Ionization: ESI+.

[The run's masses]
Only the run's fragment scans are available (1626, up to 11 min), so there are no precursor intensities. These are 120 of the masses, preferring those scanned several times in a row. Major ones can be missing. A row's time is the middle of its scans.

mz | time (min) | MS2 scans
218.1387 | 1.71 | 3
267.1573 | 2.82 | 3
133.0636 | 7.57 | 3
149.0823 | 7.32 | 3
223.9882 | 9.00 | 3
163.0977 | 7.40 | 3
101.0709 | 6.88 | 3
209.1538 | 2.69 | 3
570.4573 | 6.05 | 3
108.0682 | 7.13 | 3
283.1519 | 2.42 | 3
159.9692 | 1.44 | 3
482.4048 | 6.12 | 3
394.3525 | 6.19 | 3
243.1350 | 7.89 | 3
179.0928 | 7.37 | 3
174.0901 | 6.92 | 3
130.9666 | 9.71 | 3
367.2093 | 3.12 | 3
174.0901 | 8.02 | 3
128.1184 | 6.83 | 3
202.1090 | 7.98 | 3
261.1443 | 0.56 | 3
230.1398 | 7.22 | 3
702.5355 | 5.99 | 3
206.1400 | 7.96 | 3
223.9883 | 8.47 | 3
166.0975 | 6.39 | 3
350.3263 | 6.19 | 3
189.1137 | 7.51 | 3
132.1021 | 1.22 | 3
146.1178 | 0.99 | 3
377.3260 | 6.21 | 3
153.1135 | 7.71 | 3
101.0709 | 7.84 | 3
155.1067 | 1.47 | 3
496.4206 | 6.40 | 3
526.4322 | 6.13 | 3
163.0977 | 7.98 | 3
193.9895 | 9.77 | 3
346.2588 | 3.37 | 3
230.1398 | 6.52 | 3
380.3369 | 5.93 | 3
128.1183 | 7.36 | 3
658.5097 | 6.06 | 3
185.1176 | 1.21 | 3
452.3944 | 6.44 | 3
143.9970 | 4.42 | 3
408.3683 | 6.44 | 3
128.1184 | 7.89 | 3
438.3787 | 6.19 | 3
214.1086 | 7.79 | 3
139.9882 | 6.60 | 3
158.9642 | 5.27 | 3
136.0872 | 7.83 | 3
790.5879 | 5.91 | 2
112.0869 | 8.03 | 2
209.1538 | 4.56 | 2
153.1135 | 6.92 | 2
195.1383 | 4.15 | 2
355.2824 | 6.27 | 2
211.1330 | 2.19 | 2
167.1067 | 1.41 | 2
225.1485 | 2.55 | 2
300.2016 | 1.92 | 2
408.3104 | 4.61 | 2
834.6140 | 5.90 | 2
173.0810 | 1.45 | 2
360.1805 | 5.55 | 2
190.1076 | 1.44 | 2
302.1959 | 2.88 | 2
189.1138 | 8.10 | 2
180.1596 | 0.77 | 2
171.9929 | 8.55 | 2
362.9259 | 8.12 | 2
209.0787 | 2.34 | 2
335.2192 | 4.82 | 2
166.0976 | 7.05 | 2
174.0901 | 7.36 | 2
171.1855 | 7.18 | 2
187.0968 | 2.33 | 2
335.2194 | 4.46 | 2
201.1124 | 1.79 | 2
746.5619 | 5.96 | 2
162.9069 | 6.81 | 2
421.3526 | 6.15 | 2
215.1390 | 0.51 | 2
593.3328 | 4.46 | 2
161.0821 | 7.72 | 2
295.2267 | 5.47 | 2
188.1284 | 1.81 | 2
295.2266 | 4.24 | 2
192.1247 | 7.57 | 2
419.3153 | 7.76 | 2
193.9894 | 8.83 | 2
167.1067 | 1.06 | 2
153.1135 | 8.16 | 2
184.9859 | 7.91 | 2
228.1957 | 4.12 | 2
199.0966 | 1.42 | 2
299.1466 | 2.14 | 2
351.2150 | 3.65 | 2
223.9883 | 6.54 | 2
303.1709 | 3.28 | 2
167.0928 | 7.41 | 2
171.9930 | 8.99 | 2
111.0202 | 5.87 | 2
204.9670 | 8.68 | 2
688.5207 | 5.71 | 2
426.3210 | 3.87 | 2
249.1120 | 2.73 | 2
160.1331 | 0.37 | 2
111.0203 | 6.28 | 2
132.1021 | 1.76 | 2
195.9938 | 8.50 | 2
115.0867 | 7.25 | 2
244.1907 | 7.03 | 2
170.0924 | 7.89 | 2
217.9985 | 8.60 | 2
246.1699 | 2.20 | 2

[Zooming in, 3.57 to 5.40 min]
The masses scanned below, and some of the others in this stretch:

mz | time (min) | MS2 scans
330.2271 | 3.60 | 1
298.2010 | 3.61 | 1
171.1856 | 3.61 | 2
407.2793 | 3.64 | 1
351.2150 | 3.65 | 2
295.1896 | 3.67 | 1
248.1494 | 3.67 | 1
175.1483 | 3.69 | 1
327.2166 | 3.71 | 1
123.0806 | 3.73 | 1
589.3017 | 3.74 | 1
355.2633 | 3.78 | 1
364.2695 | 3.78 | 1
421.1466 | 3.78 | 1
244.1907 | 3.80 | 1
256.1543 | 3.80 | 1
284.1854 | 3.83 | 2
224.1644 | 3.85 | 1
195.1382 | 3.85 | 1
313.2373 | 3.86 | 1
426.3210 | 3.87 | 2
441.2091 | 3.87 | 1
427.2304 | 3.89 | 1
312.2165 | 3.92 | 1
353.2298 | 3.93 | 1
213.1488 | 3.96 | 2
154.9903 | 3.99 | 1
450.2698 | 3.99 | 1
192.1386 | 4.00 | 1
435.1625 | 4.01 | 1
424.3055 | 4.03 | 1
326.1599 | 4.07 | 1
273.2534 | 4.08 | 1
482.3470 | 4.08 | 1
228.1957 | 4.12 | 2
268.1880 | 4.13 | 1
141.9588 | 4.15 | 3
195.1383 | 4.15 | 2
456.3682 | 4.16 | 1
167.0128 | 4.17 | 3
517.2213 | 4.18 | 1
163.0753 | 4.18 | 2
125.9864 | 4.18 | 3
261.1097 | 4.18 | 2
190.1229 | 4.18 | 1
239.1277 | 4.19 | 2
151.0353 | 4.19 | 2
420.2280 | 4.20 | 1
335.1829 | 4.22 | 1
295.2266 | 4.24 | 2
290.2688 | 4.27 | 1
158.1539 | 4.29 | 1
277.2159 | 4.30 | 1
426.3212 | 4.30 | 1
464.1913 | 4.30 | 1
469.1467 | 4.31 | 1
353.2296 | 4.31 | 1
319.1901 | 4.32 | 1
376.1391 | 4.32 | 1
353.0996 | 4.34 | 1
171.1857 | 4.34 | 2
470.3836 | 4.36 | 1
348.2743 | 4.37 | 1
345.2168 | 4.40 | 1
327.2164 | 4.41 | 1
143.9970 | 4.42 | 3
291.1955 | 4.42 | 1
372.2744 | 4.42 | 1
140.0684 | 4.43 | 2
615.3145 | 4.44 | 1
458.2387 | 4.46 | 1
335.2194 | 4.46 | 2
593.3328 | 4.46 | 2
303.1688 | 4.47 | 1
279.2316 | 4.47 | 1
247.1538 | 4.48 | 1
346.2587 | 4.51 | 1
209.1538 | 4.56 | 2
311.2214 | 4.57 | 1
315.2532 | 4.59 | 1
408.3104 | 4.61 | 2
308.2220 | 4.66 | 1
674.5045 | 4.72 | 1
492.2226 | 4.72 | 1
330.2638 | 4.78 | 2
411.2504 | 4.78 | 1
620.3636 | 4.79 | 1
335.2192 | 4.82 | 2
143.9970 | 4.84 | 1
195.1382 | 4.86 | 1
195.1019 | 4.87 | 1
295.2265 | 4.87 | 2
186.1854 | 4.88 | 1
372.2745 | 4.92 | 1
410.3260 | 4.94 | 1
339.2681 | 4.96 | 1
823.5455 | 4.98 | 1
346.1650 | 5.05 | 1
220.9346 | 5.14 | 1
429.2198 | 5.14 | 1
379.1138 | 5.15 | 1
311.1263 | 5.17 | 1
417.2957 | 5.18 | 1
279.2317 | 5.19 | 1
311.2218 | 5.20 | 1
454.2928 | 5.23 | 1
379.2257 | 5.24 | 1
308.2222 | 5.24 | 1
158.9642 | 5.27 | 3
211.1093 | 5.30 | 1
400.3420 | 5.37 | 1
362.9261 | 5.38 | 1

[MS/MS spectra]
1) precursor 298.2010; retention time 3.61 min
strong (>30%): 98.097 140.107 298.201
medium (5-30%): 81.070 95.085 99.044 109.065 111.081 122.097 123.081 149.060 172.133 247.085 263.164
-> Composition C16H28NO4+; not identified further. Estimated probability 0.98.
Peaks: 298.201 = C16H28NO4+ (precursor) | 263.164 = C16H23O3+ (H2O + NH3 lost) | 172.133 = C9H18NO2+ (C7H10O2 lost) | 149.060 = C9H9O2+ | 123.081 = C8H11O+ (C8H17NO3 lost) | 111.081 = C7H11O+ (C9H17NO3 lost) | 109.065 = C7H9O+ (C9H19NO3 lost) | 99.044 = C5H7O2+ (C11H21NO2 lost) | 95.085 = C7H11+ | 81.070 = C6H9+

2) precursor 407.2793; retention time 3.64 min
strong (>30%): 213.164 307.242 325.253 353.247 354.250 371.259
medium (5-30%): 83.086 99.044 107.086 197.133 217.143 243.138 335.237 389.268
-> [M+H]+ of C24H38O5. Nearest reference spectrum 3-alpha-7-beta-12-keto, CC(CCC(=O)O)C1CCC2C3C(O)CC4CC(O)CCC4(C)C3CC(=O)C12C; the fit is partial, so an isomer is as likely.
Peaks: 389.268 = C24H37O4+ (H2O lost) | 371.259 = C24H35O3+ (2 H2O lost) | 353.247 = C24H33O2+ (3 H2O lost) | 335.237 = C24H31O+ | 325.253 = C23H33O+ | 307.242 = C23H31+ | 213.164 = C16H21+ (C8H18O5 lost) | 197.133 = C15H17+ | 107.086 = C8H11+

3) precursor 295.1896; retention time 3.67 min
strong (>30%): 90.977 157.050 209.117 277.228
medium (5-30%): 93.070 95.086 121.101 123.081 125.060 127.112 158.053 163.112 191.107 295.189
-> Composition C17H27O4+; not identified further. Estimated probability 0.99.
Peaks: 295.189 = C17H27O4+ (precursor) | 209.117 = C12H17O3+ (C5H10O lost) | 191.107 = C12H15O2+ (C5H12O2 lost) | 163.112 = C11H15O+ (C6H12O3 lost) | 157.050 = C7H9O4+ (C10H18 lost) | 127.112 = C8H15O+ (C9H12O3 lost) | 125.060 = C7H9O2+ (C10H18O2 lost) | 123.081 = C8H11O+ (C9H16O3 lost) | 121.101 = C9H13+ (C8H14O4 lost) | 95.086 = C7H11+ | 93.070 = C7H9+

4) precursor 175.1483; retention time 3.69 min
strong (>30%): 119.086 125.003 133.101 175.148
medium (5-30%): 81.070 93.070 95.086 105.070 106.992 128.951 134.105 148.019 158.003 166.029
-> Composition C13H19+; not identified further. Estimated probability 1.00.
Peaks: 175.148 = C13H19+ (precursor) | 133.101 = C10H13+ (C3H6 lost) | 119.086 = C9H11+ (C4H8 lost) | 105.070 = C8H9+ (C5H10 lost) | 95.086 = C7H11+ (C6H8 lost) | 93.070 = C7H9+ (C6H10 lost) | 81.070 = C6H9+ (C7H10 lost)

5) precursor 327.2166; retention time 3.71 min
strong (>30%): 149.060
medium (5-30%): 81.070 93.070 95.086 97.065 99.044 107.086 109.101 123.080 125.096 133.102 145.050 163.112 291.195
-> Composition C18H31O5+; not identified further. Estimated probability 0.93.
Peaks: 291.195 = C18H27O3+ (2 H2O lost) | 163.112 = C11H15O+ (C7H16O4 lost) | 149.060 = C9H9O2+ | 145.050 = C6H9O4+ (C12H22O lost) | 133.102 = C10H13+ (C8H18O5 lost) | 125.096 = C8H13O+ | 123.080 = C8H11O+ | 109.101 = C8H13+ | 107.086 = C8H11+ | 99.044 = C5H7O2+ | 97.065 = C6H9O+ | 95.086 = C7H11+ | 93.070 = C7H9+ | 81.070 = C6H9+

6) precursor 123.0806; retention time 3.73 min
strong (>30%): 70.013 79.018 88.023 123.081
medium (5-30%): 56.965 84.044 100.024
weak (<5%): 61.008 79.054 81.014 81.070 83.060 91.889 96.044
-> C8H11O+; most likely C8H10O as [M+H]+. No structure assigned. Estimated probability 0.99.
Peaks: 123.081 = C8H11O+ (precursor) | 79.054 = C6H7+ (C2H4O lost) | 79.018 = C5H3O+ (C3H8 lost)

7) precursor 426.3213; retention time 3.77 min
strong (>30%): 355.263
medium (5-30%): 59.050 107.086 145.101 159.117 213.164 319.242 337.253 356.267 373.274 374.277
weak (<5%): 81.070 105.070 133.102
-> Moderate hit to cholic acid, C1C2C(C(O)CC3CC(O)CCC32C)C2CCC(C(C)CCC(=O)O)C2(C)C1O; C24H40O5 as [M+NH4]+. The formula is firmer than the structure. (Lipids and lipid-like molecules > Steroids and steroid derivatives).
Peaks: 373.274 = C24H37O3+ (2 H2O + NH3 lost) | 355.263 = C24H35O2+ | 337.253 = C24H33O+ | 213.164 = C16H21+ | 159.117 = C12H15+ | 145.101 = C11H13+ | 133.102 = C10H13+ | 107.086 = C8H11+ | 105.070 = C8H9+ | 81.070 = C6H9+

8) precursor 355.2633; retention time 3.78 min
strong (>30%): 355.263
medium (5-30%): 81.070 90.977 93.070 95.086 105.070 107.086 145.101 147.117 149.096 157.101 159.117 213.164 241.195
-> Composition C24H35O2+; not identified further. Estimated probability 1.00.
Peaks: 355.263 = C24H35O2+ (precursor) | 241.195 = C18H25+ (C6H10O2 lost) | 213.164 = C16H21+ (C8H14O2 lost) | 159.117 = C12H15+ (C12H20O2 lost) | 157.101 = C12H13+ (C12H22O2 lost) | 149.096 = C10H13O+ | 147.117 = C11H15+ | 145.101 = C11H13+ | 107.086 = C8H11+ | 105.070 = C8H9+ | 95.086 = C7H11+ | 93.070 = C7H9+ | 81.070 = C6H9+

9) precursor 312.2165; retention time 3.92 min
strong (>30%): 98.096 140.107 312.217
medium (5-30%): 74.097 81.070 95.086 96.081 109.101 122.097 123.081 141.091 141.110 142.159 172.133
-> Ion formula probably C17H30NO4+. A better scan would help confirm this. Estimated probability 0.85.
Peaks: 312.217 = C17H30NO4+ (precursor) | 172.133 = C9H18NO2+ (C8H12O2 lost) | 142.159 = C9H20N+ (C8H10O4 lost) | 141.091 = C8H13O2+ (C9H17NO2 lost) | 140.107 = C8H14NO+ (C9H16O3 lost) | 123.081 = C8H11O+ (C9H19NO3 lost) | 122.097 = C8H12N+ (C9H18O4 lost) | 109.101 = C8H13+ | 98.096 = C6H12N+ | 96.081 = C6H10N+ | 95.086 = C7H11+ | 81.070 = C6H9+ | 74.097 = C4H12N+

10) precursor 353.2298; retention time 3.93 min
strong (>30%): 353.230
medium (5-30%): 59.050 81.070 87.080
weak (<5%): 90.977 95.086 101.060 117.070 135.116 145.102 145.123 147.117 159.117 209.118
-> C18H34NaO5+; most likely C18H34O5 as [M+Na]+. No structure assigned. A better scan would help confirm this. Estimated probability 0.73.
Peaks: 353.230 = C18H34NaO5+ (precursor) | 159.117 = C12H15+ | 147.117 = C11H15+ | 145.123 = C8H17O2+ | 145.102 = C11H13+ | 135.116 = C10H15+ | 117.070 = C9H9+ | 101.060 = C5H9O2+ | 95.086 = C7H11+ | 87.080 = C5H11O+ | 81.070 = C6H9+ | 59.050 = C3H7O+

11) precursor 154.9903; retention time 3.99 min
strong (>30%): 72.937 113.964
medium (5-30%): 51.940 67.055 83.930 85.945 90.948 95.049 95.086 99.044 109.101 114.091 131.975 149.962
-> Reads as iron adduct ion (FeC4H7N2O+). Estimated probability 0.95.

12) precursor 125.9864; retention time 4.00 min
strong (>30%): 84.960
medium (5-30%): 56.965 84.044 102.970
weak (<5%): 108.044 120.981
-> Reads as calcium adduct ion (CaC3H4NO2+). Estimated probability 0.65.

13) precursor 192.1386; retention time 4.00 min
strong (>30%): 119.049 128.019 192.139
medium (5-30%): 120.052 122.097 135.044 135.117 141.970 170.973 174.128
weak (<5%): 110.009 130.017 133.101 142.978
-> C12H18NO+; most likely C12H17NO as [M+H]+. No structure assigned. Estimated probability 0.75.
Candidates for C12H17NO [M+H]+, with the chance of each: DEET, CCN(CC)C(=O)c1cccc(C)c1 0.35 | N,N-diethyl-4-methylbenzamide, CCN(CC)C(=O)c1ccc(C)cc1 0.07 | other 0.58
Peaks: 192.139 = C12H18NO+ (precursor) | 174.128 = C12H16N+ (H2O lost) | 135.117 = C10H15+ (C2H3NO lost) | 133.101 = C10H13+ (C2H5NO lost) | 122.097 = C8H12N+ (C4H6O lost) | 119.049 = C8H7O+ (C4H11N lost)

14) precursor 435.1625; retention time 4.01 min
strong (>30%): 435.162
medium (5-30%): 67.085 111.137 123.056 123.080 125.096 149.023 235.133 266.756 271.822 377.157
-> Ion formula probably C20H28NaO9+. A better scan would help confirm this. Estimated probability 0.73.
Peaks: 435.162 = C20H28NaO9+ (precursor) | 377.157 = C18H26NaO7+ (C2H2O2 lost) | 235.133 = C14H19O3+ | 149.023 = C8H5O3+ | 125.096 = C8H13O+ | 123.080 = C8H11O+

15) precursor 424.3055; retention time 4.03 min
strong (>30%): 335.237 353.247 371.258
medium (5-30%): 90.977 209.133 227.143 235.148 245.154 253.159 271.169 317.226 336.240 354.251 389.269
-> Tentatively 7-Ketodeoxycholic acid, CC(CCC(=O)O)C1CCC2C3C(=O)CC4CC(O)CCC4(C)C3CC(O)C12C (C24H38O5, [M+NH4]+). Estimated probability 0.65.
Candidates for C24H38O5 [M+NH4]+, with the chance of each: 7-Ketodeoxycholic acid, CC(CCC(=O)O)C1CCC2C3C(=O)CC4CC(O)CCC4(C)C3CC(O)C12C 0.65 | other 0.35
Peaks: 389.269 = C24H37O4+ (H2O + NH3 lost) | 371.258 = C24H35O3+ (2 H2O + NH3 lost) | 353.247 = C24H33O2+ | 335.237 = C24H31O+ | 227.143 = C16H19O+ | 209.133 = C16H17+

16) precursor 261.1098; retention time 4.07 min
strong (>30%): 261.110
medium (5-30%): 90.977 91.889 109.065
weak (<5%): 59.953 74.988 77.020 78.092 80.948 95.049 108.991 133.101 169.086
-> Composition C13H18NaO4+; not identified further. Another ion of the same compound would help confirm this.

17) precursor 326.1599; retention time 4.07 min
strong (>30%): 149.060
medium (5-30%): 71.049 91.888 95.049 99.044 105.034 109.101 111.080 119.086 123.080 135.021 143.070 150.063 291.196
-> C16H24NO6+; most likely C16H20O6 as [M+NH4]+. No structure assigned. Estimated probability 0.91. Likely class: Benzene and substituted derivatives.
Candidates for C16H20O6 [M+NH4]+, with the chance of each: CC(=O)CCC(=O)OCCOCCOC(=O)c1ccccc1 (in silico) 0.20 | other 0.80
Peaks: 149.060 = C9H9O2+ (C7H15NO4 lost) | 143.070 = C7H11O3+ (C9H13NO3 lost) | 123.080 = C8H11O+ | 119.086 = C9H11+ | 111.080 = C7H11O+ | 109.101 = C8H13+ | 105.034 = C7H5O+ | 99.044 = C5H7O2+ | 95.049 = C6H7O+ | 71.049 = C4H7O+

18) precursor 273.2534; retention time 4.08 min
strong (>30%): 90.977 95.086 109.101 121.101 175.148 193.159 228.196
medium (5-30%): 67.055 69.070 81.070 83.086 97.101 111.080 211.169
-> Neutral losses: C2H7N to 228.196. Low-mass fragments fit 109.101 C8H13+, 97.101 C7H13+, 95.086 C7H11+, 83.086 C6H11+, 81.070 C6H9+, 69.070 C5H9+, 67.055 C5H7+. Formula candidates: C15H33N2O2+, score 0.22.

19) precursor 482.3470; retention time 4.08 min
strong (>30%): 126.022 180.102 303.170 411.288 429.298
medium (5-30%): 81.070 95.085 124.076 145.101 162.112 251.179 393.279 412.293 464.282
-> Composition C27H48NO6+; not identified further. Estimated probability 0.97. Likely class: Steroids and steroid derivatives. A better scan would help confirm this.
Peaks: 393.279 = C27H37O2+ | 251.179 = C19H23+ | 180.102 = C10H14NO2+ | 162.112 = C7H16NO3+ | 145.101 = C11H13+ | 95.085 = C7H11+ | 81.070 = C6H9+

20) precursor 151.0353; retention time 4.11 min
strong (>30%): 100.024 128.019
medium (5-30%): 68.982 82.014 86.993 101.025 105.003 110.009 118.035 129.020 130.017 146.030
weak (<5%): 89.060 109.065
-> Reads as magnesium adduct ion (MgC5H7N2O2+). Estimated probability 0.79.

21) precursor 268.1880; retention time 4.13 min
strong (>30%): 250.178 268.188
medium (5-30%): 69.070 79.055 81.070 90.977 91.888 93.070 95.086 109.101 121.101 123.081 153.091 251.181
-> Neutral losses: H2O to 250.178. Low-mass fragments fit 69.070 C5H9+. Formula candidates: C13H27NNaO3+, score 0.09.

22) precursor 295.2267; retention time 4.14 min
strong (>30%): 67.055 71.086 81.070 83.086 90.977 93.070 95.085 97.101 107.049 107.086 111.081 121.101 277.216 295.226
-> C18H31O3+; most likely C18H30O3 as [M+H]+. No structure assigned. Estimated probability 0.82.
Peaks: 295.226 = C18H31O3+ (precursor) | 277.216 = C18H29O2+ (H2O lost) | 121.101 = C9H13+ (C9H18O3 lost) | 111.081 = C7H11O+ (C11H20O2 lost) | 107.086 = C8H11+ (C10H20O3 lost) | 107.049 = C7H7O+ (C11H24O2 lost) | 97.101 = C7H13+ (C11H18O3 lost) | 95.085 = C7H11+ | 93.070 = C7H9+ | 83.086 = C6H11+ | 81.070 = C6H9+ | 71.086 = C5H11+ | 67.055 = C5H7+

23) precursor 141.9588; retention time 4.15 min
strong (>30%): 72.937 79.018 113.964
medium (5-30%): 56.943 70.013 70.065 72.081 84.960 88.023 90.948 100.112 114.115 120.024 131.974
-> Reads as iron adduct ion (FeC3H4NO2+). Estimated probability 0.97.

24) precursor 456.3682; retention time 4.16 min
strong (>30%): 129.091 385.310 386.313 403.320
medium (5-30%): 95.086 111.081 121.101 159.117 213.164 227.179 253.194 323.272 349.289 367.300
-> [M+NH4]+ of C26H46O5; a weak lead is CC(O)C(O)CCC(C)C1CCC2C3C(O)CC4CC(O)CCC4(C)C3CC(O)C12C or something close to it. Estimated probability 0.52.
Candidates for C26H46O5 [M+NH4]+, with the chance of each: CC(O)C(O)CCC(C)C1CCC2C3C(O)CC4CC(O)CCC4(C)C3CC(O)C12C 0.22 | CC(CCC(O)CCO)C1CCC2C3C(O)CC4CC(O)CCC4(C)C3CC(O)C12C 0.13 | other 0.65
Peaks: 403.320 = C26H43O3+ (2 H2O + NH3 lost) | 385.310 = C26H41O2+ | 367.300 = C26H39O+ | 227.179 = C17H23+ | 213.164 = C16H21+ | 159.117 = C12H15+ | 129.091 = C7H13O2+ | 121.101 = C9H13+ | 111.081 = C7H11O+ | 95.086 = C7H11+

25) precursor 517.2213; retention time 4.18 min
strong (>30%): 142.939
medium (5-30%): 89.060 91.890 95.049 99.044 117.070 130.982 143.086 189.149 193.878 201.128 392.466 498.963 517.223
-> Low-mass fragments fit 143.086 C11H11+, 117.070 C9H9+, 99.044 C5H7O2+, 95.049 C6H7O+, 89.060 C4H9O2+.

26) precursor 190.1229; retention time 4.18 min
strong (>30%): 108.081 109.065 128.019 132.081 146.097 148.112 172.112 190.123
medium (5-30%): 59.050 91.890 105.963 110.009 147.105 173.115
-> C12H16NO+; most likely C12H15NO as [M+H]+. No structure assigned. Estimated probability 0.88.
Peaks: 190.123 = C12H16NO+ (precursor) | 172.112 = C12H14N+ (H2O lost) | 148.112 = C10H14N+ (C2H2O lost) | 147.105 = C10H13N+• | 146.097 = C10H12N+ (C2H4O lost) | 132.081 = C9H10N+ (C3H6O lost) | 109.065 = C7H9O+ (C5H7N lost) | 108.081 = C7H10N+ (C5H6O lost) | 59.050 = C3H7O+ (C9H9N lost)

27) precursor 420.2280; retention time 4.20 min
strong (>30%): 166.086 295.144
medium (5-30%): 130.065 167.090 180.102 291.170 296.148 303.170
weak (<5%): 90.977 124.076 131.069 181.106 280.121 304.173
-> Ion formula probably C25H30N3O3+. Estimated probability 0.61.
Peaks: 303.170 = C17H23N2O3+ (C8H7N lost) | 295.144 = C18H19N2O2+ (C7H11NO lost) | 291.170 = C16H23N2O3+ (C9H7N lost) | 180.102 = C10H14NO2+ | 166.086 = C9H12NO2+ | 130.065 = C9H8N+

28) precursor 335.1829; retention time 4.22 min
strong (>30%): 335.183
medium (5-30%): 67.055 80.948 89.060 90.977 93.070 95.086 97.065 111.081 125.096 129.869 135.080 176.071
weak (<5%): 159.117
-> Ion formula probably C17H28NaO5+. A better scan would help confirm this.

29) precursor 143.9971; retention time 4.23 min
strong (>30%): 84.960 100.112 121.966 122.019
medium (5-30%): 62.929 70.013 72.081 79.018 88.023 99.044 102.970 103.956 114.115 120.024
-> Low-mass fragments fit 79.018 C5H3O+.

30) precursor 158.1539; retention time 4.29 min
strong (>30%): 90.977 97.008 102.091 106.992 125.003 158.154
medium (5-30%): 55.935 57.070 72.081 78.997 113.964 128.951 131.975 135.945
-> Ion formula probably C9H20NO+. Much of the strong signal is not assigned to this ion.

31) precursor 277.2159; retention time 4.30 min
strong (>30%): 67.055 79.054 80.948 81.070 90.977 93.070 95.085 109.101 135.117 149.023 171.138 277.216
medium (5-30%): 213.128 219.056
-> Elutes with scan 22, and together they fit one molecule, C18H30O3, as [M+H]+ there and [M+H-H2O]+ here. That would make the ion C18H29O2+.
Peaks: 277.216 = C18H29O2+ (precursor) | 171.138 = C10H19O2+ (C8H10 lost) | 135.117 = C10H15+ (C8H14O2 lost) | 109.101 = C8H13+ (C10H16O2 lost) | 95.085 = C7H11+ (C11H18O2 lost) | 93.070 = C7H9+ (C11H20O2 lost) | 81.070 = C6H9+ (C12H20O2 lost) | 79.054 = C6H7+ (C12H22O2 lost) | 67.055 = C5H7+

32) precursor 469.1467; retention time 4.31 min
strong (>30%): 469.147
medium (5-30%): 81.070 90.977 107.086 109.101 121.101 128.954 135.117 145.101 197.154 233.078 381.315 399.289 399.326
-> Ion formula probably C23H26NaO9+. A better scan would help confirm this. Estimated probability 0.77.
Peaks: 469.147 = C23H26NaO9+ (precursor) | 233.078 = C11H14NaO4+ | 197.154 = C12H21O2+ | 145.101 = C11H13+ | 135.117 = C10H15+ | 121.101 = C9H13+ | 109.101 = C8H13+ | 107.086 = C8H11+ | 81.070 = C6H9+

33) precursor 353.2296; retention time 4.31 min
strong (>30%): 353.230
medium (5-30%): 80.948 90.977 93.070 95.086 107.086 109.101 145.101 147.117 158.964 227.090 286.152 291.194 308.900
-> Ion formula probably C18H34NaO5+. A better scan would help confirm this.

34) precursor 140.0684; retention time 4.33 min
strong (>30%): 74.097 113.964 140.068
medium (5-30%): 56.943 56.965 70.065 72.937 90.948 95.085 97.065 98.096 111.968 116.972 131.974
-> Low-mass fragments fit 70.065 C4H8N+.

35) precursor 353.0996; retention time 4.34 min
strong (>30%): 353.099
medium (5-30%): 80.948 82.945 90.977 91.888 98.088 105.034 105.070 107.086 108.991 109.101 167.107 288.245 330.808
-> Ion formula probably C18H18NaO6+. A better scan would help confirm this.

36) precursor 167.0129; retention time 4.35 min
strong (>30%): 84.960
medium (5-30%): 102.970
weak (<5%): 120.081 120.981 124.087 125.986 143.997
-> Reads as inorganic or metal-containing ion. Estimated probability 0.80.

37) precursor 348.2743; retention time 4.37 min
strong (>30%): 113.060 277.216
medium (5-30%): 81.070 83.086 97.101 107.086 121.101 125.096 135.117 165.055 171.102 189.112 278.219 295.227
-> C18H38NO5+; most likely C18H34O5 as [M+NH4]+. No structure assigned. Estimated probability 0.95.
Peaks: 295.227 = C18H31O3+ (2 H2O + NH3 lost) | 277.216 = C18H29O2+ | 189.112 = C9H17O4+ (C9H21NO lost) | 171.102 = C9H15O3+ | 135.117 = C10H15+ | 125.096 = C8H13O+ | 121.101 = C9H13+ | 113.060 = C6H9O2+ | 107.086 = C8H11+ | 97.101 = C7H13+ | 83.086 = C6H11+ | 81.070 = C6H9+

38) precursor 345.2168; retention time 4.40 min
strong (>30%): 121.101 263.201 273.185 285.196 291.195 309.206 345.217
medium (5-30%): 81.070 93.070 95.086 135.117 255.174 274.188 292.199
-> C20H29N2O3+; most likely C20H28N2O3 as [M+H]+. No structure assigned. A better scan would help confirm this. Estimated probability 0.80.
Peaks: 345.217 = C20H29N2O3+ (precursor) | 291.195 = C18H27O3+ (C2H2N2 lost) | 285.196 = C18H25N2O+ (C2H4O2 lost) | 273.185 = C18H25O2+ (C2H4N2O lost) | 263.201 = C17H27O2+ (C3H2N2O lost) | 255.174 = C18H23O+ (C2H6N2O2 lost) | 135.117 = C10H15+ | 121.101 = C9H13+ | 95.086 = C7H11+ | 93.070 = C7H9+ | 81.070 = C6H9+

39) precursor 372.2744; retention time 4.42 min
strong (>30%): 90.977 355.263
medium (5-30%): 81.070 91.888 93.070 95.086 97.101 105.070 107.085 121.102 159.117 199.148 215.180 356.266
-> C20H38NO5+; most likely C20H34O5 as [M+NH4]+. No structure assigned. Much of the strong signal is not assigned to this ion.

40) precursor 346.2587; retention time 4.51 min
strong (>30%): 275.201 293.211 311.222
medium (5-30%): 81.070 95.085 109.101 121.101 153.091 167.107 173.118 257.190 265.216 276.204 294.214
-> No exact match. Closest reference: alprostadil, CCCCCC(O)C=CC1C(O)CC(=O)C1CCCCCCC(=O)O ([M+NH4]+ 372.2744), shifted by -26.0157 (-C2H2). (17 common, 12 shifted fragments) So [M+NH4]+ of C18H32O5. The scaffold is a hypothesis.
Peaks: 311.222 = C18H31O4+ (H2O + NH3 lost) | 293.211 = C18H29O3+ (2 H2O + NH3 lost) | 275.201 = C18H27O2+ | 265.216 = C17H29O2+ | 257.190 = C18H25O+ | 121.101 = C9H13+ | 109.101 = C8H13+ | 95.085 = C7H11+ | 81.070 = C6H9+

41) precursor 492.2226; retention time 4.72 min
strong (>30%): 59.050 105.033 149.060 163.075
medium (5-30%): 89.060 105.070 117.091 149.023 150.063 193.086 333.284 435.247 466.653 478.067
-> C25H34NO9+; most likely C25H30O9 as [M+NH4]+. No structure assigned. Estimated probability 0.97. Likely class: Benzene and substituted derivatives.
Peaks: 193.086 = C11H13O3+ | 163.075 = C10H11O2+ | 149.060 = C9H9O2+ | 149.023 = C8H5O3+ | 117.091 = C6H13O2+ | 105.070 = C8H9+ | 105.033 = C7H5O+ | 89.060 = C4H9O2+ | 59.050 = C3H7O+

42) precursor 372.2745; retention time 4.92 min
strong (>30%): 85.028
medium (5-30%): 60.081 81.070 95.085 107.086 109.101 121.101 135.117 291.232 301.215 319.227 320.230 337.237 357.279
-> CAR 13:1;O, C20H37NO5, [M+H]+; acylcarnitine by its class-specific fragments.
Peaks: 337.237 = C20H33O4+ (H2O + NH3 lost) | 319.227 = C20H31O3+ (2 H2O + NH3 lost) | 301.215 = C20H29O2+ | 291.232 = C19H31O2+ | 135.117 = C10H15+ | 121.101 = C9H13+ | 109.101 = C8H13+ | 107.086 = C8H11+ | 95.085 = C7H11+ | 85.028 = C4H5O2+ | 81.070 = C6H9+ | 60.081 = C3H10N+

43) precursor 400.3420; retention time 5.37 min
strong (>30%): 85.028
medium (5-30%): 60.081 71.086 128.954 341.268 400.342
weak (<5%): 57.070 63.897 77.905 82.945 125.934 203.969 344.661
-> acylcarnitine; CAR 16:0; C23H45NO4; [M+H]+. Branching and the place of the chain on the backbone are not determined.
Peaks: 400.342 = C23H46NO4+ (precursor) | 85.028 = C4H5O2+ | 71.086 = C5H11+ | 60.081 = C3H10N+ | 57.070 = C4H9+

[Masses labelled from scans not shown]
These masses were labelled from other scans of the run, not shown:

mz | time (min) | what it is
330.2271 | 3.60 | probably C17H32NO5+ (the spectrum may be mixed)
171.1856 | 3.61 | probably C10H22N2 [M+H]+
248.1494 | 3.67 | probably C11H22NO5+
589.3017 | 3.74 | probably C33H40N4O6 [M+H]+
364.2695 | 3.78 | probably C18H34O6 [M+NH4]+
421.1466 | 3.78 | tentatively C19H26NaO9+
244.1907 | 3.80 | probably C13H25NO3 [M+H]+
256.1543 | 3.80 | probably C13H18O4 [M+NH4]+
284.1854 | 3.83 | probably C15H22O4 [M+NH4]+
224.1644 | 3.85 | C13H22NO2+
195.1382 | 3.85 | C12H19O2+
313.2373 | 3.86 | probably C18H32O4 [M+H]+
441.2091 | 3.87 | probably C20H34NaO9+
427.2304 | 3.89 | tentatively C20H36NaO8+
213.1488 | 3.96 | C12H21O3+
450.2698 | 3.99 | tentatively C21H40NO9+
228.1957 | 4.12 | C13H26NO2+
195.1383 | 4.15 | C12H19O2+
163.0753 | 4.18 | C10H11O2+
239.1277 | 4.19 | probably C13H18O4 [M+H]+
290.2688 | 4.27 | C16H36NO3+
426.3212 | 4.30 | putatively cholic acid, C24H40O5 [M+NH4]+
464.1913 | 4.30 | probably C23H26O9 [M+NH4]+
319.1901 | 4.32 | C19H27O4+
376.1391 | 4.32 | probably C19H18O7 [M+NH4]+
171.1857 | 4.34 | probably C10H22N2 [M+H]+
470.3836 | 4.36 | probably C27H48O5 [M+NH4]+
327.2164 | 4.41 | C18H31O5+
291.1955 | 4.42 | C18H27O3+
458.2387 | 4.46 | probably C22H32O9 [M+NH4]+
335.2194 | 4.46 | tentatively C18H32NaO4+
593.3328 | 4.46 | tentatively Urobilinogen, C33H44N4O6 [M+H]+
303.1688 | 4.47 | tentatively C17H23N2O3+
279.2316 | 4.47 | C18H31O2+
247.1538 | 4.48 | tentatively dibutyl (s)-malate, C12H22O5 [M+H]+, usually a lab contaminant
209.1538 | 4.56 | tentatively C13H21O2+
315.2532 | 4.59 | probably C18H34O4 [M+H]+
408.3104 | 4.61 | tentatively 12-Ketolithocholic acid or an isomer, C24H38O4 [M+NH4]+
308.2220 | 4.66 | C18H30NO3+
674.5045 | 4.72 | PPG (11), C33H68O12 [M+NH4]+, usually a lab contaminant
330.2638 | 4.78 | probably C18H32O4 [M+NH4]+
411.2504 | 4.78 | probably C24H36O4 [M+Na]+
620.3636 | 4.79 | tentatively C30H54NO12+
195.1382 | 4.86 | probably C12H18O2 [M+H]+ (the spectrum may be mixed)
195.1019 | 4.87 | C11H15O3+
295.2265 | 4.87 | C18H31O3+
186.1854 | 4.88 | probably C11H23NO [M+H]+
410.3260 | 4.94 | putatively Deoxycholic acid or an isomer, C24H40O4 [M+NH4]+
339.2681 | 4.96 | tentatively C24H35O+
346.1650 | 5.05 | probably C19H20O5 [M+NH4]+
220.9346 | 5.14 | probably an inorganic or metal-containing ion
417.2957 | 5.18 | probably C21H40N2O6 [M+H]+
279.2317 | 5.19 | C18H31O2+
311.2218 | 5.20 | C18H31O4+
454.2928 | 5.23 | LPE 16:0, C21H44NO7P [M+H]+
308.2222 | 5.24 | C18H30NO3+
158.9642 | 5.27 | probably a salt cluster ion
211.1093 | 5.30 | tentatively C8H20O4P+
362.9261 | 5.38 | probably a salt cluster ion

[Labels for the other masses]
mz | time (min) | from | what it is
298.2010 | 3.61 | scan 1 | C16H28NO4+
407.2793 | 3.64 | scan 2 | tentatively 3-alpha-7-beta-12-keto or an isomer, C24H38O5 [M+H]+
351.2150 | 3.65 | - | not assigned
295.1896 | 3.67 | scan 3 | C17H27O4+
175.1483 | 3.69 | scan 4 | C13H19+
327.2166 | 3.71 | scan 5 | C18H31O5+
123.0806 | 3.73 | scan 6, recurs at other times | probably C8H10O [M+H]+ (perhaps background, or a peak's tail)
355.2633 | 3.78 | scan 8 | C24H35O2+
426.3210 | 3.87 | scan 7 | tentatively cholic acid or an isomer, C24H40O5 [M+NH4]+
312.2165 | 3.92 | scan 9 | tentatively C17H30NO4+
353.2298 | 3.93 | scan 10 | probably C18H34O5 [M+Na]+
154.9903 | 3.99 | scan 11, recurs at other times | probably an iron adduct ion (perhaps background, or a peak's tail)
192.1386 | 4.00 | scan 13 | probably C12H17NO [M+H]+
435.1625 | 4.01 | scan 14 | tentatively C20H28NaO9+
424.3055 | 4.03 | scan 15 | tentatively 7-Ketodeoxycholic acid, C24H38O5 [M+NH4]+
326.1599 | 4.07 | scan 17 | probably C16H20O6 [M+NH4]+
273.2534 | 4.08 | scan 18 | not assigned
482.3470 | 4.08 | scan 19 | probably C27H48NO6+
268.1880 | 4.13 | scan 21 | not assigned
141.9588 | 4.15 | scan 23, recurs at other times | probably an iron adduct ion (perhaps background, or a peak's tail)
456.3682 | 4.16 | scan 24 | tentatively CC(O)C(O)CCC(C)C1CCC2C3C(O)CC4CC(O)CCC4(C)C3CC(O)C12C or an isomer, C26H46O5 [M+NH4]+
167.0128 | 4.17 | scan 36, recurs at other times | probably an inorganic or metal-containing ion (perhaps background, or a peak's tail)
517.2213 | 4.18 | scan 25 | not assigned
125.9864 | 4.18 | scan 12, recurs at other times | probably a calcium adduct ion (perhaps background, or a peak's tail)
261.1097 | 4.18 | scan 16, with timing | probably [M+Na]+ of the molecule that gives 239.1277 (C13H18O4)
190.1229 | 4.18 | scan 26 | probably C12H15NO [M+H]+
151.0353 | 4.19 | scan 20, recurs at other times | probably a magnesium adduct ion (perhaps background, or a peak's tail)
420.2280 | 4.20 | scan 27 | tentatively C25H30N3O3+
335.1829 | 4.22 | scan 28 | tentatively C17H28NaO5+
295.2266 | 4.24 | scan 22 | probably C18H30O3 [M+H]+
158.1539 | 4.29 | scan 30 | tentatively C9H20NO+ (the spectrum may be mixed)
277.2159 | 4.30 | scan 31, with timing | probably [M+H-H2O]+ of the molecule that gives 295.2266 (C18H30O3)
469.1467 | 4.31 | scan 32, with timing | probably [M+Na]+ of the molecule that gives 464.1913 (C23H26O9)
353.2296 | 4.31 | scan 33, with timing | probably [M+Na]+ of the molecule that gives 348.2743 (C18H34O5)
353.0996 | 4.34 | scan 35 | tentatively C18H18NaO6+
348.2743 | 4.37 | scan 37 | probably C18H34O5 [M+NH4]+
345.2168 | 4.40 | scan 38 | probably C20H28N2O3 [M+H]+
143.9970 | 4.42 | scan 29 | not assigned
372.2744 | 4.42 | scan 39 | probably C20H34O5 [M+NH4]+ (the spectrum may be mixed)
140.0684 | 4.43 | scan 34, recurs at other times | not assigned (perhaps background, or a peak's tail)
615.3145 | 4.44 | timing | probably [M+Na]+ of the molecule that gives 593.3328 (tentatively Urobilinogen)
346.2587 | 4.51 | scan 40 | probably C18H32O5 [M+NH4]+
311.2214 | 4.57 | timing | probably [M+H-H2O]+ of the molecule that gives 346.2587 (C18H32O5)
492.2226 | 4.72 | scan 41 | probably C25H30O9 [M+NH4]+
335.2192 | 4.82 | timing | probably [M+Na]+ of the molecule that gives 330.2638 (C18H32O4)
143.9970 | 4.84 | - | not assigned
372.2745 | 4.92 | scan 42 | CAR 13:1;O, C20H37NO5 [M+H]+
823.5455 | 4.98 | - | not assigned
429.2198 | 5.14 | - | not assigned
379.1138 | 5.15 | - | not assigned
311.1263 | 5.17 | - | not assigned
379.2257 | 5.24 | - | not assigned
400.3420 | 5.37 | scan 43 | CAR 16:0, C23H45NO4 [M+H]+

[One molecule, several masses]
- At 4.19 min, 2 masses probably come from one molecule, C13H18O4: 239.1277 [M+H]+ and 261.1097 [M+Na]+.
- At 4.24 min, 2 masses probably come from one molecule, C18H30O3: 295.2266 [M+H]+ and 277.2159 [M+H-H2O]+.
- At 4.30 min, 2 masses probably come from one molecule, C23H26O9: 464.1913 [M+NH4]+ and 469.1467 [M+Na]+.
- At 4.37 min, 2 masses probably come from one molecule, C18H34O5: 348.2743 [M+NH4]+ and 353.2296 [M+Na]+.
- At 4.46 min, 2 masses probably come from one molecule, tentatively Urobilinogen (C33H44N4O6): 593.3328 [M+H]+ and 615.3145 [M+Na]+.
- At 4.51 min, 2 masses probably come from one molecule, C18H32O5: 346.2587 [M+NH4]+ and 311.2214 [M+H-H2O]+.
- At 4.78 min, 2 masses probably come from one molecule, C18H32O4: 330.2638 [M+NH4]+ and 335.2192 [M+Na]+.